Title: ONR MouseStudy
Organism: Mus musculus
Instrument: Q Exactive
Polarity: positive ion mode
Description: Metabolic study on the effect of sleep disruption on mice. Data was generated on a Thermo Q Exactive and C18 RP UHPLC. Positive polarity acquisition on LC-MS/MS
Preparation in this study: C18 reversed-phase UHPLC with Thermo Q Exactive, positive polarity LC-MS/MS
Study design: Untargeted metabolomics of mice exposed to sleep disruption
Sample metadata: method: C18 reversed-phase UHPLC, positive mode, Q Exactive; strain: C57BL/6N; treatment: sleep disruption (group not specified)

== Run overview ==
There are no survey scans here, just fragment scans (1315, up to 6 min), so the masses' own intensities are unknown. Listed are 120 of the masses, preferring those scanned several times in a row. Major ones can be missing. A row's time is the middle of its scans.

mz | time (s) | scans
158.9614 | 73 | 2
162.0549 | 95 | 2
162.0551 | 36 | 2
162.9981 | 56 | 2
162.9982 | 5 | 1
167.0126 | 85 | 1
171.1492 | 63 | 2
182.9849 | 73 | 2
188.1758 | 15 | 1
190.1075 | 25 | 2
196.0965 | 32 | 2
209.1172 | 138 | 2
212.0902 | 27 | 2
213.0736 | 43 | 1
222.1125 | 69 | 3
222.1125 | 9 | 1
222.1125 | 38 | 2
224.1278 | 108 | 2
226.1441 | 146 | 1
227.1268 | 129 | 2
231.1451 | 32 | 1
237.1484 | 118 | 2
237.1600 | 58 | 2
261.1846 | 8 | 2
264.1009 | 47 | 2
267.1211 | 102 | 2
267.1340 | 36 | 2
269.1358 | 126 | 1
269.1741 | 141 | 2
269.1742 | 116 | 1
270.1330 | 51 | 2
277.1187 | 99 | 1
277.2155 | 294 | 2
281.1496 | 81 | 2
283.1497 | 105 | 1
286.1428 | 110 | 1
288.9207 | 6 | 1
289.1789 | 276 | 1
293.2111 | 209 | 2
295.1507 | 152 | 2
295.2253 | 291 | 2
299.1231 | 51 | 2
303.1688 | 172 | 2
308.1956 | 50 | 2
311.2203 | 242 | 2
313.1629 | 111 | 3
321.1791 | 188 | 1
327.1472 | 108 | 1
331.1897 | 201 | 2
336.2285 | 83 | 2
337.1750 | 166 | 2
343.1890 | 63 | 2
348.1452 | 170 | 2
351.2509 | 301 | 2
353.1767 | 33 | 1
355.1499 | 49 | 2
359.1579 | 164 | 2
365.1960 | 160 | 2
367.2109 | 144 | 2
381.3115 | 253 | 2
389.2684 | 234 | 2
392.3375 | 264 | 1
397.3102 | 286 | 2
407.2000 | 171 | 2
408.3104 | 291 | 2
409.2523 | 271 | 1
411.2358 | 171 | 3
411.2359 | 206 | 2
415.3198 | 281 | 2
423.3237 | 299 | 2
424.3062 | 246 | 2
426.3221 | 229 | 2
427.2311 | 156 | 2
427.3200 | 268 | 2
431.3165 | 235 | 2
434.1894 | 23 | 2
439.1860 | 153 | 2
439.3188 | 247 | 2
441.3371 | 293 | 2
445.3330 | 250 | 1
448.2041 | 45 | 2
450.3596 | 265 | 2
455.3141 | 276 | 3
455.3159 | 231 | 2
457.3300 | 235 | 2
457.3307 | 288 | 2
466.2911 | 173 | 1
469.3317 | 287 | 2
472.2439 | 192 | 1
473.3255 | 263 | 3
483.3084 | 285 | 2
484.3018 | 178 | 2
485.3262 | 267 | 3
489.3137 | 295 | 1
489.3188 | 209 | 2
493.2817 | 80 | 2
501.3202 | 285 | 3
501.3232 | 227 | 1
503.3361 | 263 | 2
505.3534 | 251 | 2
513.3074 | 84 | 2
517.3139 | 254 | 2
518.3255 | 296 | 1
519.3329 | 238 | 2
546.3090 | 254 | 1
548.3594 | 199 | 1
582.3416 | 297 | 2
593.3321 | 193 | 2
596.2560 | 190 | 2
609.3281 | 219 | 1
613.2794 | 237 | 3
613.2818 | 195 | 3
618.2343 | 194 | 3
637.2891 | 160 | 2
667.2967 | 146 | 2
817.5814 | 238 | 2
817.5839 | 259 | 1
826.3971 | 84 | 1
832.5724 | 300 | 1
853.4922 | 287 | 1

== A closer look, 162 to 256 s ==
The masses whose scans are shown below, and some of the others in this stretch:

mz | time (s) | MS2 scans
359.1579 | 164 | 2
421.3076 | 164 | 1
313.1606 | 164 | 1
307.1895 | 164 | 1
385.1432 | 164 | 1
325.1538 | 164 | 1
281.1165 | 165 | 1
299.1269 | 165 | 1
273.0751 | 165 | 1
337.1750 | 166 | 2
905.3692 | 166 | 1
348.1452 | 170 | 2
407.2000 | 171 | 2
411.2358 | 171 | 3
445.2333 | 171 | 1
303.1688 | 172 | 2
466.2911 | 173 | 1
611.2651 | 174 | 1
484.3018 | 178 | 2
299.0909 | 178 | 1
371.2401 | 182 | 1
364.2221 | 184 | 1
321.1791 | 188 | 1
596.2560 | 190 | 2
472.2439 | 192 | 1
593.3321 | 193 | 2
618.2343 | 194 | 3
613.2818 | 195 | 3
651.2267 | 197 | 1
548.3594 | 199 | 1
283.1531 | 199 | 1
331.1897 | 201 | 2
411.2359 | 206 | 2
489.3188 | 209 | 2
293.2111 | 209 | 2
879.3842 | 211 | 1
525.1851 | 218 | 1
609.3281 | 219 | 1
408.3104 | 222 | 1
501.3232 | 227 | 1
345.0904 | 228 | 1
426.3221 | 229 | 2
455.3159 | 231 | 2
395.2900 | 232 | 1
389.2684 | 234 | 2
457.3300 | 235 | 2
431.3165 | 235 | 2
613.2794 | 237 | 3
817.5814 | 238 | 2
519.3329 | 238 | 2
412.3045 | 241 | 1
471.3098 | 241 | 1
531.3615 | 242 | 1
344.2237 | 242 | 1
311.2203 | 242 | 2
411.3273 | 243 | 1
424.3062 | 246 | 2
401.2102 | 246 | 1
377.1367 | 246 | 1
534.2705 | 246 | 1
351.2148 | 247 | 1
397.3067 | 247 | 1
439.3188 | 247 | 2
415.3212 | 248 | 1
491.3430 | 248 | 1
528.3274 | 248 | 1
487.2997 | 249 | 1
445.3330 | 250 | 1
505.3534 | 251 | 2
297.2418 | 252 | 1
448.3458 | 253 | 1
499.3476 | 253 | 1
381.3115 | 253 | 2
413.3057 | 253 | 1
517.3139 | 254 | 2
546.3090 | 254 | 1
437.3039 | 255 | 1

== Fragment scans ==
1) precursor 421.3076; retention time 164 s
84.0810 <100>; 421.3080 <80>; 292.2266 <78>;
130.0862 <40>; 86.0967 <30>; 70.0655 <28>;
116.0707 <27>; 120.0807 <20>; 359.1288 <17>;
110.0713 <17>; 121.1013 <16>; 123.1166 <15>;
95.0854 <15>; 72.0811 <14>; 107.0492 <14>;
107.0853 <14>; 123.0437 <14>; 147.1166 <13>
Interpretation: Small ions: 120.0807 C8H10N+, 116.0707 C5H10NO2+, 86.0967 C5H12N+, 84.0810 C5H10N+, 70.0655 C4H8N+. Often a marker: 120.0807 (phenylalanine immonium), 86.0967 (leucine or isoleucine immonium), 84.0810 (lysine or pipecolate immonium); isomers are possible. Tentative formulas, best first: C24H41N2O4+ 0.14.

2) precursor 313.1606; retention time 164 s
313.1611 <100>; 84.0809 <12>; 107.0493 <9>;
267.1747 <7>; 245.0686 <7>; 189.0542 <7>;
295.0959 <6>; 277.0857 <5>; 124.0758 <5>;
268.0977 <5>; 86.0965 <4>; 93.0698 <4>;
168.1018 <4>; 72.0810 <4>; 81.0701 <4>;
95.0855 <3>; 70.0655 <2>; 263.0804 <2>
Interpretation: Small ions: 93.0698 C7H9+, 86.0965 C5H12N+, 84.0809 C5H10N+, 81.0701 C6H9+, 72.0810 C4H10N+. Often a marker: 86.0965 (leucine or isoleucine immonium), 84.0809 (lysine or pipecolate immonium); isomers are possible.

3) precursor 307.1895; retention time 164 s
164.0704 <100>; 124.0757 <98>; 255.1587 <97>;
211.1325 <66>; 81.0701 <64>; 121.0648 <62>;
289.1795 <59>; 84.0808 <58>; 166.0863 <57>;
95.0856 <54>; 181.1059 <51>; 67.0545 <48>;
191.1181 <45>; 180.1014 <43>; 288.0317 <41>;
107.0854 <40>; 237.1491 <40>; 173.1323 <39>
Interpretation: Losses from the precursor: H2O to 289.1795. Small ions: 107.0854 C8H11+, 95.0856 C7H11+, 84.0808 C5H10N+, 81.0701 C6H9+, 67.0545 C5H7+. Often a marker: 84.0808 (lysine or pipecolate immonium); isomers are possible.

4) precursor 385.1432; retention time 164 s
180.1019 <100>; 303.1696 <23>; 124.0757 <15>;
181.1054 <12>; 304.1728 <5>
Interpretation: No confident match or formula.

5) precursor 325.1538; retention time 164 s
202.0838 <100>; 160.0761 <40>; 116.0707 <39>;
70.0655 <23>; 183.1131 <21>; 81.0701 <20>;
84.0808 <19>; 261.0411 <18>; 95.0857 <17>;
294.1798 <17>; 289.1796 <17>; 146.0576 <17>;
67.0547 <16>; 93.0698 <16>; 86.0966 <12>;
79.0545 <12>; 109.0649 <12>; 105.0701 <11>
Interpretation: Small ions: 116.0707 C5H10NO2+, 95.0857 C7H11+, 84.0808 C5H10N+, 81.0701 C6H9+, 70.0655 C4H8N+. Often a marker: 84.0808 (lysine or pipecolate immonium), 70.0655 (proline immonium); isomers are possible.

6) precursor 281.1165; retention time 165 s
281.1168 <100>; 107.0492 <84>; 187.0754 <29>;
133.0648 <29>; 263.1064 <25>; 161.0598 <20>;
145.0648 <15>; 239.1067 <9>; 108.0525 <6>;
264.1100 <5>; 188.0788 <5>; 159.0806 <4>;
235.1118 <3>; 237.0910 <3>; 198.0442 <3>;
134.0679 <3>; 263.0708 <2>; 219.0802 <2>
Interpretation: Losses from the precursor: H2O to 263.1064, C2H2O to 239.1067. Assigned product ions: 263.1064 C18H15O2+, 187.0754 C12H11O2+, 133.0648 C9H9O+, 107.0492 C7H7O+. Composition C18H17O3+; not identified further. Confidence 1.00.
Structure candidates, most likely first:
- Enterolactone, O=C1OCC(Cc2cccc(O)c2)C1Cc1cccc(O)c1 as [M+H-H2O]+ 0.24
- O=CC(=Cc1ccc(O)cc1)CC=Cc1ccc(O)cc1 as [M+H]+ 0.09
- none of these 0.67

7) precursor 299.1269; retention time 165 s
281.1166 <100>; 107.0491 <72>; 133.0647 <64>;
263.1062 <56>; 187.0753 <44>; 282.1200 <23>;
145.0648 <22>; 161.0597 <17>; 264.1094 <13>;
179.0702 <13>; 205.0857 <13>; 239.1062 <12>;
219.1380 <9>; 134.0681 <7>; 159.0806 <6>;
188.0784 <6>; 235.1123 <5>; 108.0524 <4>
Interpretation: Neutral losses: H2O (water) to 281.1166, H4O2 (two waters) to 263.1062. [M+H]+ of C18H18O4. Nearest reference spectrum Enterolactone, O=C1OCC(Cc2cccc(O)c2)C1Cc1cccc(O)c1; the fit is partial, so an isomer is as likely.

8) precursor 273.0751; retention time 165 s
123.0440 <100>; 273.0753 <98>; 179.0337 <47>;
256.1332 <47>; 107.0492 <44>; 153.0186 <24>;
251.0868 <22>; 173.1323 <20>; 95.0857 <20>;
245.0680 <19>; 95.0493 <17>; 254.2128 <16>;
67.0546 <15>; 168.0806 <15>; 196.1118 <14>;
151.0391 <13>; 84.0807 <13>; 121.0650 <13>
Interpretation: Small ions: 95.0857 C7H11+, 84.0807 C5H10N+, 67.0546 C5H7+.

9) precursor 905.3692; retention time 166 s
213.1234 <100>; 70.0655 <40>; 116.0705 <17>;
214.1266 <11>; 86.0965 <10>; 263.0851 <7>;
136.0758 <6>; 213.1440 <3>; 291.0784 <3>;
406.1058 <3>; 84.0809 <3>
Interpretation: Small ions: 116.0705 C5H10NO2+, 86.0965 C5H12N+, 70.0655 C4H8N+. Often a marker: 70.0655 (proline immonium); isomers are possible.

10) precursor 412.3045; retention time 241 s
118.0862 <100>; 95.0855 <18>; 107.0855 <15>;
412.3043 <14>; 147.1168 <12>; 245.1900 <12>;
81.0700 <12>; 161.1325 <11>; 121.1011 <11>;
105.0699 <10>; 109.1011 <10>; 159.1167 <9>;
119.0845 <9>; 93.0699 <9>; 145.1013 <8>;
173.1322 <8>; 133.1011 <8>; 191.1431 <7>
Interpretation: Fragment formulas: 118.0862 C5H12NO2+, 107.0855 C8H11+, 95.0855 C7H11+. Tentative composition C23H42NO5+. Confidence 0.68.

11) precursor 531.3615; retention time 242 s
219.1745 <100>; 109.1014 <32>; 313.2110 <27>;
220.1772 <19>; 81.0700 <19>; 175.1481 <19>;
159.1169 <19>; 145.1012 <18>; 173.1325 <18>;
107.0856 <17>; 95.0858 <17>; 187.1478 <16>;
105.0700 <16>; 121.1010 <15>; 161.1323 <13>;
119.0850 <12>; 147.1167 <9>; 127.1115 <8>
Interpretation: Small ions: 173.1325 C13H17+, 159.1169 C12H15+, 145.1012 C11H13+, 109.1014 C8H13+, 81.0700 C6H9+. Tentative formulas, best first: C27H51N2O8+ 0.11.

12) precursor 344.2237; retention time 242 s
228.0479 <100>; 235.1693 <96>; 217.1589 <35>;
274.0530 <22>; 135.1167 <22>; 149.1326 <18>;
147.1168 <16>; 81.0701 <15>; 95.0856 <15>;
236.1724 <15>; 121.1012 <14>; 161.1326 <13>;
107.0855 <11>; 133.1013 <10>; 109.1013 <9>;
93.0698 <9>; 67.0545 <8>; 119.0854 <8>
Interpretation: Small ions: 149.1326 C11H17+, 147.1168 C11H15+, 135.1167 C10H15+, 95.0856 C7H11+, 81.0701 C6H9+.

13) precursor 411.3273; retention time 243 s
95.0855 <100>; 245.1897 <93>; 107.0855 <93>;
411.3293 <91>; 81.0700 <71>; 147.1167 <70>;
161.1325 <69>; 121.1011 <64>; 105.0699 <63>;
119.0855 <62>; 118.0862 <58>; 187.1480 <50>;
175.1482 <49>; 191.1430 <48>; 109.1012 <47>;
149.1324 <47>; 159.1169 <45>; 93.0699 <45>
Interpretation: Small ions: 161.1325 C12H17+, 147.1167 C11H15+, 107.0855 C8H11+, 95.0855 C7H11+, 81.0700 C6H9+.

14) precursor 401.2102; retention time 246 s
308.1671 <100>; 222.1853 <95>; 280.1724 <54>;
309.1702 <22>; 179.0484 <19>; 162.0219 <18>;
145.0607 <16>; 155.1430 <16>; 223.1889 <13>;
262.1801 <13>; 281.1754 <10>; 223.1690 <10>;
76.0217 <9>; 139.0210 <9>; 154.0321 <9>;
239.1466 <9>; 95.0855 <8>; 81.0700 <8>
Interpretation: Fragments: 308.1671 C17H26NO2S+, 280.1724 C16H26NOS+, 222.1853 C14H24NO+. C19H33N2O5S+; most likely C19H32N2O5S as [M+H]+. No structure assigned. Confidence 0.80. Class: Carboxylic acids and derivatives.

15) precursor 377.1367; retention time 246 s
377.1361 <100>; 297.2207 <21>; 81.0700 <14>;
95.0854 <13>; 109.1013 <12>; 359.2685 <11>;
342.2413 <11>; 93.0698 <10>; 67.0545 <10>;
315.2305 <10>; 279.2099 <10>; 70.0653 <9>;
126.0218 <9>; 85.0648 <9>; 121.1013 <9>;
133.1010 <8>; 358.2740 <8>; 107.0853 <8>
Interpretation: Small ions: 109.1013 C8H13+, 95.0854 C7H11+, 93.0698 C7H9+, 81.0700 C6H9+, 67.0545 C5H7+.

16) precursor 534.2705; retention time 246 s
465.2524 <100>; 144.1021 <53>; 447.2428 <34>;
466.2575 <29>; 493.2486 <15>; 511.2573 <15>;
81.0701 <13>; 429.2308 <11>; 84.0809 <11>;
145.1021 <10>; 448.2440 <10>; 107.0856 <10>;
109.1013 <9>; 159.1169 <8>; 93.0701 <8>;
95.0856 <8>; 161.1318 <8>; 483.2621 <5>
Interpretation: Small ions: 145.1021 C11H13+, 109.1013 C8H13+, 107.0856 C8H11+, 84.0809 C5H10N+, 81.0701 C6H9+.

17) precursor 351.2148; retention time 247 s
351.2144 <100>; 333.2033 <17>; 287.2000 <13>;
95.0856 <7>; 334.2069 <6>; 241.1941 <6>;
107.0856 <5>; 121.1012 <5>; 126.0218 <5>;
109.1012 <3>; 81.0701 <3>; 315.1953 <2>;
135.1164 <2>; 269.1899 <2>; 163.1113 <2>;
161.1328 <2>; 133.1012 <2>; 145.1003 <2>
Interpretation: Losses from the precursor: H2O to 333.2033, 2 H2O to 315.1953, CH2O2 + H2O to 287.2000. Fragment formulas: 287.2000 C19H27O2+, 95.0856 C7H11+. Composition C20H31O5+; not identified further. Confidence 0.95.

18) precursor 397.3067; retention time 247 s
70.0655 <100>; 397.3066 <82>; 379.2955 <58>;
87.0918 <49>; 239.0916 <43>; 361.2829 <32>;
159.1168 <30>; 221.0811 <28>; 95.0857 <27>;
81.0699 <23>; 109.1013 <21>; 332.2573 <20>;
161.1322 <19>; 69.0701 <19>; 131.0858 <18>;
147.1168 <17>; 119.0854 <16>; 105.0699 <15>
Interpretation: Losses from the precursor: H2O to 379.2955. Fragment formulas: 379.2955 C22H39N2O3+, 87.0918 C4H11N2+, 70.0655 C4H8N+. Tentative composition C22H41N2O4+. Confidence 0.73.

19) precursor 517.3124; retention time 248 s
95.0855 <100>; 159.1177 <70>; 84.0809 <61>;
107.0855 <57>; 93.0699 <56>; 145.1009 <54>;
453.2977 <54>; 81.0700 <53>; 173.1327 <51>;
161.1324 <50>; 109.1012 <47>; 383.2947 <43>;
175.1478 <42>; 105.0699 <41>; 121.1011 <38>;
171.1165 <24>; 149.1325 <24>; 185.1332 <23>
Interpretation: Losses from the precursor: CH2O2 + H2O to 453.2977. Small ions: 159.1177 C12H15+, 107.0855 C8H11+, 95.0855 C7H11+, 93.0699 C7H9+, 84.0809 C5H10N+. Often a marker: 84.0809 (lysine or pipecolate immonium); isomers are possible. Tentative formulas, best first: C25H45N2O9+ 0.13.

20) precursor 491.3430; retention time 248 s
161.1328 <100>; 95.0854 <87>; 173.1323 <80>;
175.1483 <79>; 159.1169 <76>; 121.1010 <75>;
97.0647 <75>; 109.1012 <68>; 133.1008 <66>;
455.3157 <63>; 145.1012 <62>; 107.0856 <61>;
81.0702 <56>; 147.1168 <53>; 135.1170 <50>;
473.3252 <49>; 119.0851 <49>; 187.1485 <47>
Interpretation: Small ions: 173.1323 C13H17+, 161.1328 C12H17+, 159.1169 C12H15+, 109.1012 C8H13+, 95.0854 C7H11+.

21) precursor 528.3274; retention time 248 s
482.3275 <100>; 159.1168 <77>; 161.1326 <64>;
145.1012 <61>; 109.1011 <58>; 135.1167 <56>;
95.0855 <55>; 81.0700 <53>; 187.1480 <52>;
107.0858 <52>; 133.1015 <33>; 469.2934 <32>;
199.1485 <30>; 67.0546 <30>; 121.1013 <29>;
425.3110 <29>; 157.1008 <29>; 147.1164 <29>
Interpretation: Fragments: 482.3275 C30H44NO4+, 161.1326 C12H17+, 159.1168 C12H15+, 145.1012 C11H13+. C31H46NO6+; most likely C31H45NO6 as [M+H]+. No structure assigned. Confidence 0.80.

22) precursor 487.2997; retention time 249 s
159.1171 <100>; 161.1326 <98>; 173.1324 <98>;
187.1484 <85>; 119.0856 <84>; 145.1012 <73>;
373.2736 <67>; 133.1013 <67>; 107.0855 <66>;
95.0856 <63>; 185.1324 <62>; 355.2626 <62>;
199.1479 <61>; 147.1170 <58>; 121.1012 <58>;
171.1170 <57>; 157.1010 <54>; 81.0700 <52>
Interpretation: Tentative composition C27H44NaO6+. This ion alone may not settle the call. Confidence 0.60.

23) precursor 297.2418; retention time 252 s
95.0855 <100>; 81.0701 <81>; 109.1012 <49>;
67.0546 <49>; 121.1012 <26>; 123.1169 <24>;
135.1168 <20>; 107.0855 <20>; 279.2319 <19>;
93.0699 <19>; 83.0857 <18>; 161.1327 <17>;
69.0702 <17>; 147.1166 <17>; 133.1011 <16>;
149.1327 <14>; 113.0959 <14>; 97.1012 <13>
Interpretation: Losses from the precursor: H2O to 279.2319. Peaks explained: 109.1012 C8H13+, 95.0855 C7H11+, 81.0701 C6H9+, 67.0546 C5H7+. Tentatively the lipid FA 18:1;O2 (C18H34O4, [M+H-H2O]+). Confidence 0.55.

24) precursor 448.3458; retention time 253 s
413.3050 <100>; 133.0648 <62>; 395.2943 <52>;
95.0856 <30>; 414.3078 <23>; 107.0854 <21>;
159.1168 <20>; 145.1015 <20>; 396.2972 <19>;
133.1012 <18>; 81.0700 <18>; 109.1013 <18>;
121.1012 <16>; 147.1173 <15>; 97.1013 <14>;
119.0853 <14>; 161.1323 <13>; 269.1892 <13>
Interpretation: Small ions: 159.1168 C12H15+, 145.1015 C11H13+, 107.0854 C8H11+, 95.0856 C7H11+, 81.0700 C6H9+.

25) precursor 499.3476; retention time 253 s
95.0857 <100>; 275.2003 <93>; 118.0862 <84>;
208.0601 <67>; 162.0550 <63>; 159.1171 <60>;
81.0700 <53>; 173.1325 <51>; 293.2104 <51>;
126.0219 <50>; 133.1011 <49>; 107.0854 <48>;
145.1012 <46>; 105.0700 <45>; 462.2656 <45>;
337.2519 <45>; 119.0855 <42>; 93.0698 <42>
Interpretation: Small ions: 173.1325 C13H17+, 159.1171 C12H15+, 118.0862 C5H12NO2+, 95.0857 C7H11+, 81.0700 C6H9+.

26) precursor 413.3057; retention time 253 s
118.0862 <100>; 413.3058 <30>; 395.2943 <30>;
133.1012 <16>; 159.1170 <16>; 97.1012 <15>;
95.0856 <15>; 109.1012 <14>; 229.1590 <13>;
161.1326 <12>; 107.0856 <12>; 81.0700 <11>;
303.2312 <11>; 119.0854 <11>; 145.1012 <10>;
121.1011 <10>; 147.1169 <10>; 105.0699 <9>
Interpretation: Losses from the precursor: H2O to 395.2943. Assigned product ions: 395.2943 C27H39O2+, 229.1590 C16H21O+, 159.1170 C12H15+, 109.1012 C8H13+, 97.1012 C7H13+, 95.0856 C7H11+. Composition C27H41O3+; not identified further. Confidence 0.92. Class: Steroids and steroid derivatives.
Structure candidates for C27H40O3 [M+H]+, most likely first:
- Calcipotriol, C=C1C(=CC=C2CCCC3(C)C2CCC3C(C)C=CC(O)C2CC2)CC(O)CC1O 0.10
- none of these 0.90

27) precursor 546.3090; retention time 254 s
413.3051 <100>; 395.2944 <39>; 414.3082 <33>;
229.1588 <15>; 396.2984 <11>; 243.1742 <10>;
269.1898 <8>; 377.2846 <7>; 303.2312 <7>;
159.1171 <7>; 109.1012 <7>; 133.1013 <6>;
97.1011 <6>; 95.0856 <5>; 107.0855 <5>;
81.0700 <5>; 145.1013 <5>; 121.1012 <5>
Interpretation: Fragments: 243.1742 C17H23O+, 229.1588 C16H21O+. Tentative composition C27H48NO8S+.

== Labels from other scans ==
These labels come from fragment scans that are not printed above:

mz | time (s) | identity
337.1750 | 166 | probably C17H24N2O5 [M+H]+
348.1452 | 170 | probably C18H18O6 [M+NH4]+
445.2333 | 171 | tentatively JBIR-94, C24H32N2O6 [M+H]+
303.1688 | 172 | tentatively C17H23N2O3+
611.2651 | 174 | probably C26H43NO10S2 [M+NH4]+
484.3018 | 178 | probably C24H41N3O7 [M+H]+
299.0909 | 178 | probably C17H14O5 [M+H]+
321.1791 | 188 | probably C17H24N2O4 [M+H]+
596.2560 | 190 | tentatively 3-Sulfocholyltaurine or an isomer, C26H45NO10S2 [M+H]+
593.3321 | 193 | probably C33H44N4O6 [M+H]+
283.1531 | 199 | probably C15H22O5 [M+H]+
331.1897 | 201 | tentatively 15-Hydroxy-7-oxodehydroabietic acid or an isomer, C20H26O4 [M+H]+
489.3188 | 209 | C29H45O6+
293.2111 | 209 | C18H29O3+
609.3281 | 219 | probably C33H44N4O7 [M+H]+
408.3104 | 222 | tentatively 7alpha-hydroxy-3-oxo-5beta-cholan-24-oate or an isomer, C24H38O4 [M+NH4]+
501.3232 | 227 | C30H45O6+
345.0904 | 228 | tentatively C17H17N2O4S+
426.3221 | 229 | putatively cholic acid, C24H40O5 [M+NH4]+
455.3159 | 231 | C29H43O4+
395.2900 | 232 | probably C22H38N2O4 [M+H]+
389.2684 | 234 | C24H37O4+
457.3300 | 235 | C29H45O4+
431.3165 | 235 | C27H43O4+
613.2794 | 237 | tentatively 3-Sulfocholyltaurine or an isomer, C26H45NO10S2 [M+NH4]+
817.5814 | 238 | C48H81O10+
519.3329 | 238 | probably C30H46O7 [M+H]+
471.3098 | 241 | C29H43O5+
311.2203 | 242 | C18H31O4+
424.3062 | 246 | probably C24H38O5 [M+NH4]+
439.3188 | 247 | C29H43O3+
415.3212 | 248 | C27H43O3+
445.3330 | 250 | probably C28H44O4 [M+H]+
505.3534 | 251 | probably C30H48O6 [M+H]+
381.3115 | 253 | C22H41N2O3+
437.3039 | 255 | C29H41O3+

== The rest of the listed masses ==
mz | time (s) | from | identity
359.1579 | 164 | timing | probably [M+Na]+ of the molecule that gives 337.1750 (C17H24N2O5)
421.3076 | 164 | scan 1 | unassigned
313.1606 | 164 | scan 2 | unassigned
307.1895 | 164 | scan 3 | unassigned
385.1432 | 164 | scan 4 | unassigned
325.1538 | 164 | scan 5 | unassigned
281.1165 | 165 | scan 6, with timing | probably [M+H-H2O]+ of the molecule that gives 299.1269 (tentatively Enterolactone or an isomer)
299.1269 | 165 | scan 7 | tentatively Enterolactone or an isomer, C18H18O4 [M+H]+
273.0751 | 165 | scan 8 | unassigned
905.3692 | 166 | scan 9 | unassigned
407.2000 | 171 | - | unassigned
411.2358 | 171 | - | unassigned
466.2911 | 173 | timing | probably [M+H-H2O]+ of the molecule that gives 484.3018 (C24H41N3O7)
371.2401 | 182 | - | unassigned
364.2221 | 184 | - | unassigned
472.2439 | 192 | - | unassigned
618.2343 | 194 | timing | probably [M+Na]+ of the molecule that gives 596.2560 (tentatively 3-Sulfocholyltaurine or an isomer)
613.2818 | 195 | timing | probably [M+NH4]+ of the molecule that gives 596.2560 (tentatively 3-Sulfocholyltaurine or an isomer)
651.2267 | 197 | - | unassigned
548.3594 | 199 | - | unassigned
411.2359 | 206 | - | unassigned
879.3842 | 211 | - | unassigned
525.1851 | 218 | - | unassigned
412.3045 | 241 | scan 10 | tentatively C23H42NO5+
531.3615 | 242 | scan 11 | unassigned
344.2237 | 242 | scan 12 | unassigned
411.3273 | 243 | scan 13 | unassigned
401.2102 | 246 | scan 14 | probably C19H32N2O5S [M+H]+
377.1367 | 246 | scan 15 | unassigned
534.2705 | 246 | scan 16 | unassigned
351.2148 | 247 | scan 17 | C20H31O5+
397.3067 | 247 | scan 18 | tentatively C22H41N2O4+
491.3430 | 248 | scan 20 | unassigned
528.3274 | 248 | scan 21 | probably C31H45NO6 [M+H]+
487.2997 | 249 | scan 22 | tentatively C27H44NaO6+
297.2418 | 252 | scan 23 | tentatively FA 18:1;O2, C18H34O4 [M+H-H2O]+
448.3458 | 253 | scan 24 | unassigned
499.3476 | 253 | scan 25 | unassigned
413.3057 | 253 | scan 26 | C27H41O3+
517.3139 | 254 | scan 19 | unassigned
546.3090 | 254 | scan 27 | tentatively C27H48NO8S+

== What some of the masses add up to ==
- At 165 s, 2 masses probably come from one molecule, tentatively Enterolactone or an isomer (C18H18O4): 299.1269 [M+H]+ and 281.1165 [M+H-H2O]+.
- At 166 s, 2 masses probably come from one molecule, C17H24N2O5: 337.1750 [M+H]+ and 359.1579 [M+Na]+.
- At 178 s, 2 masses probably come from one molecule, C24H41N3O7: 484.3018 [M+H]+ and 466.2911 [M+H-H2O]+.
- At 190 s, 3 masses probably come from one molecule, tentatively 3-Sulfocholyltaurine or an isomer (C26H45NO10S2): 596.2560 [M+H]+, 618.2343 [M+Na]+ and 613.2818 [M+NH4]+.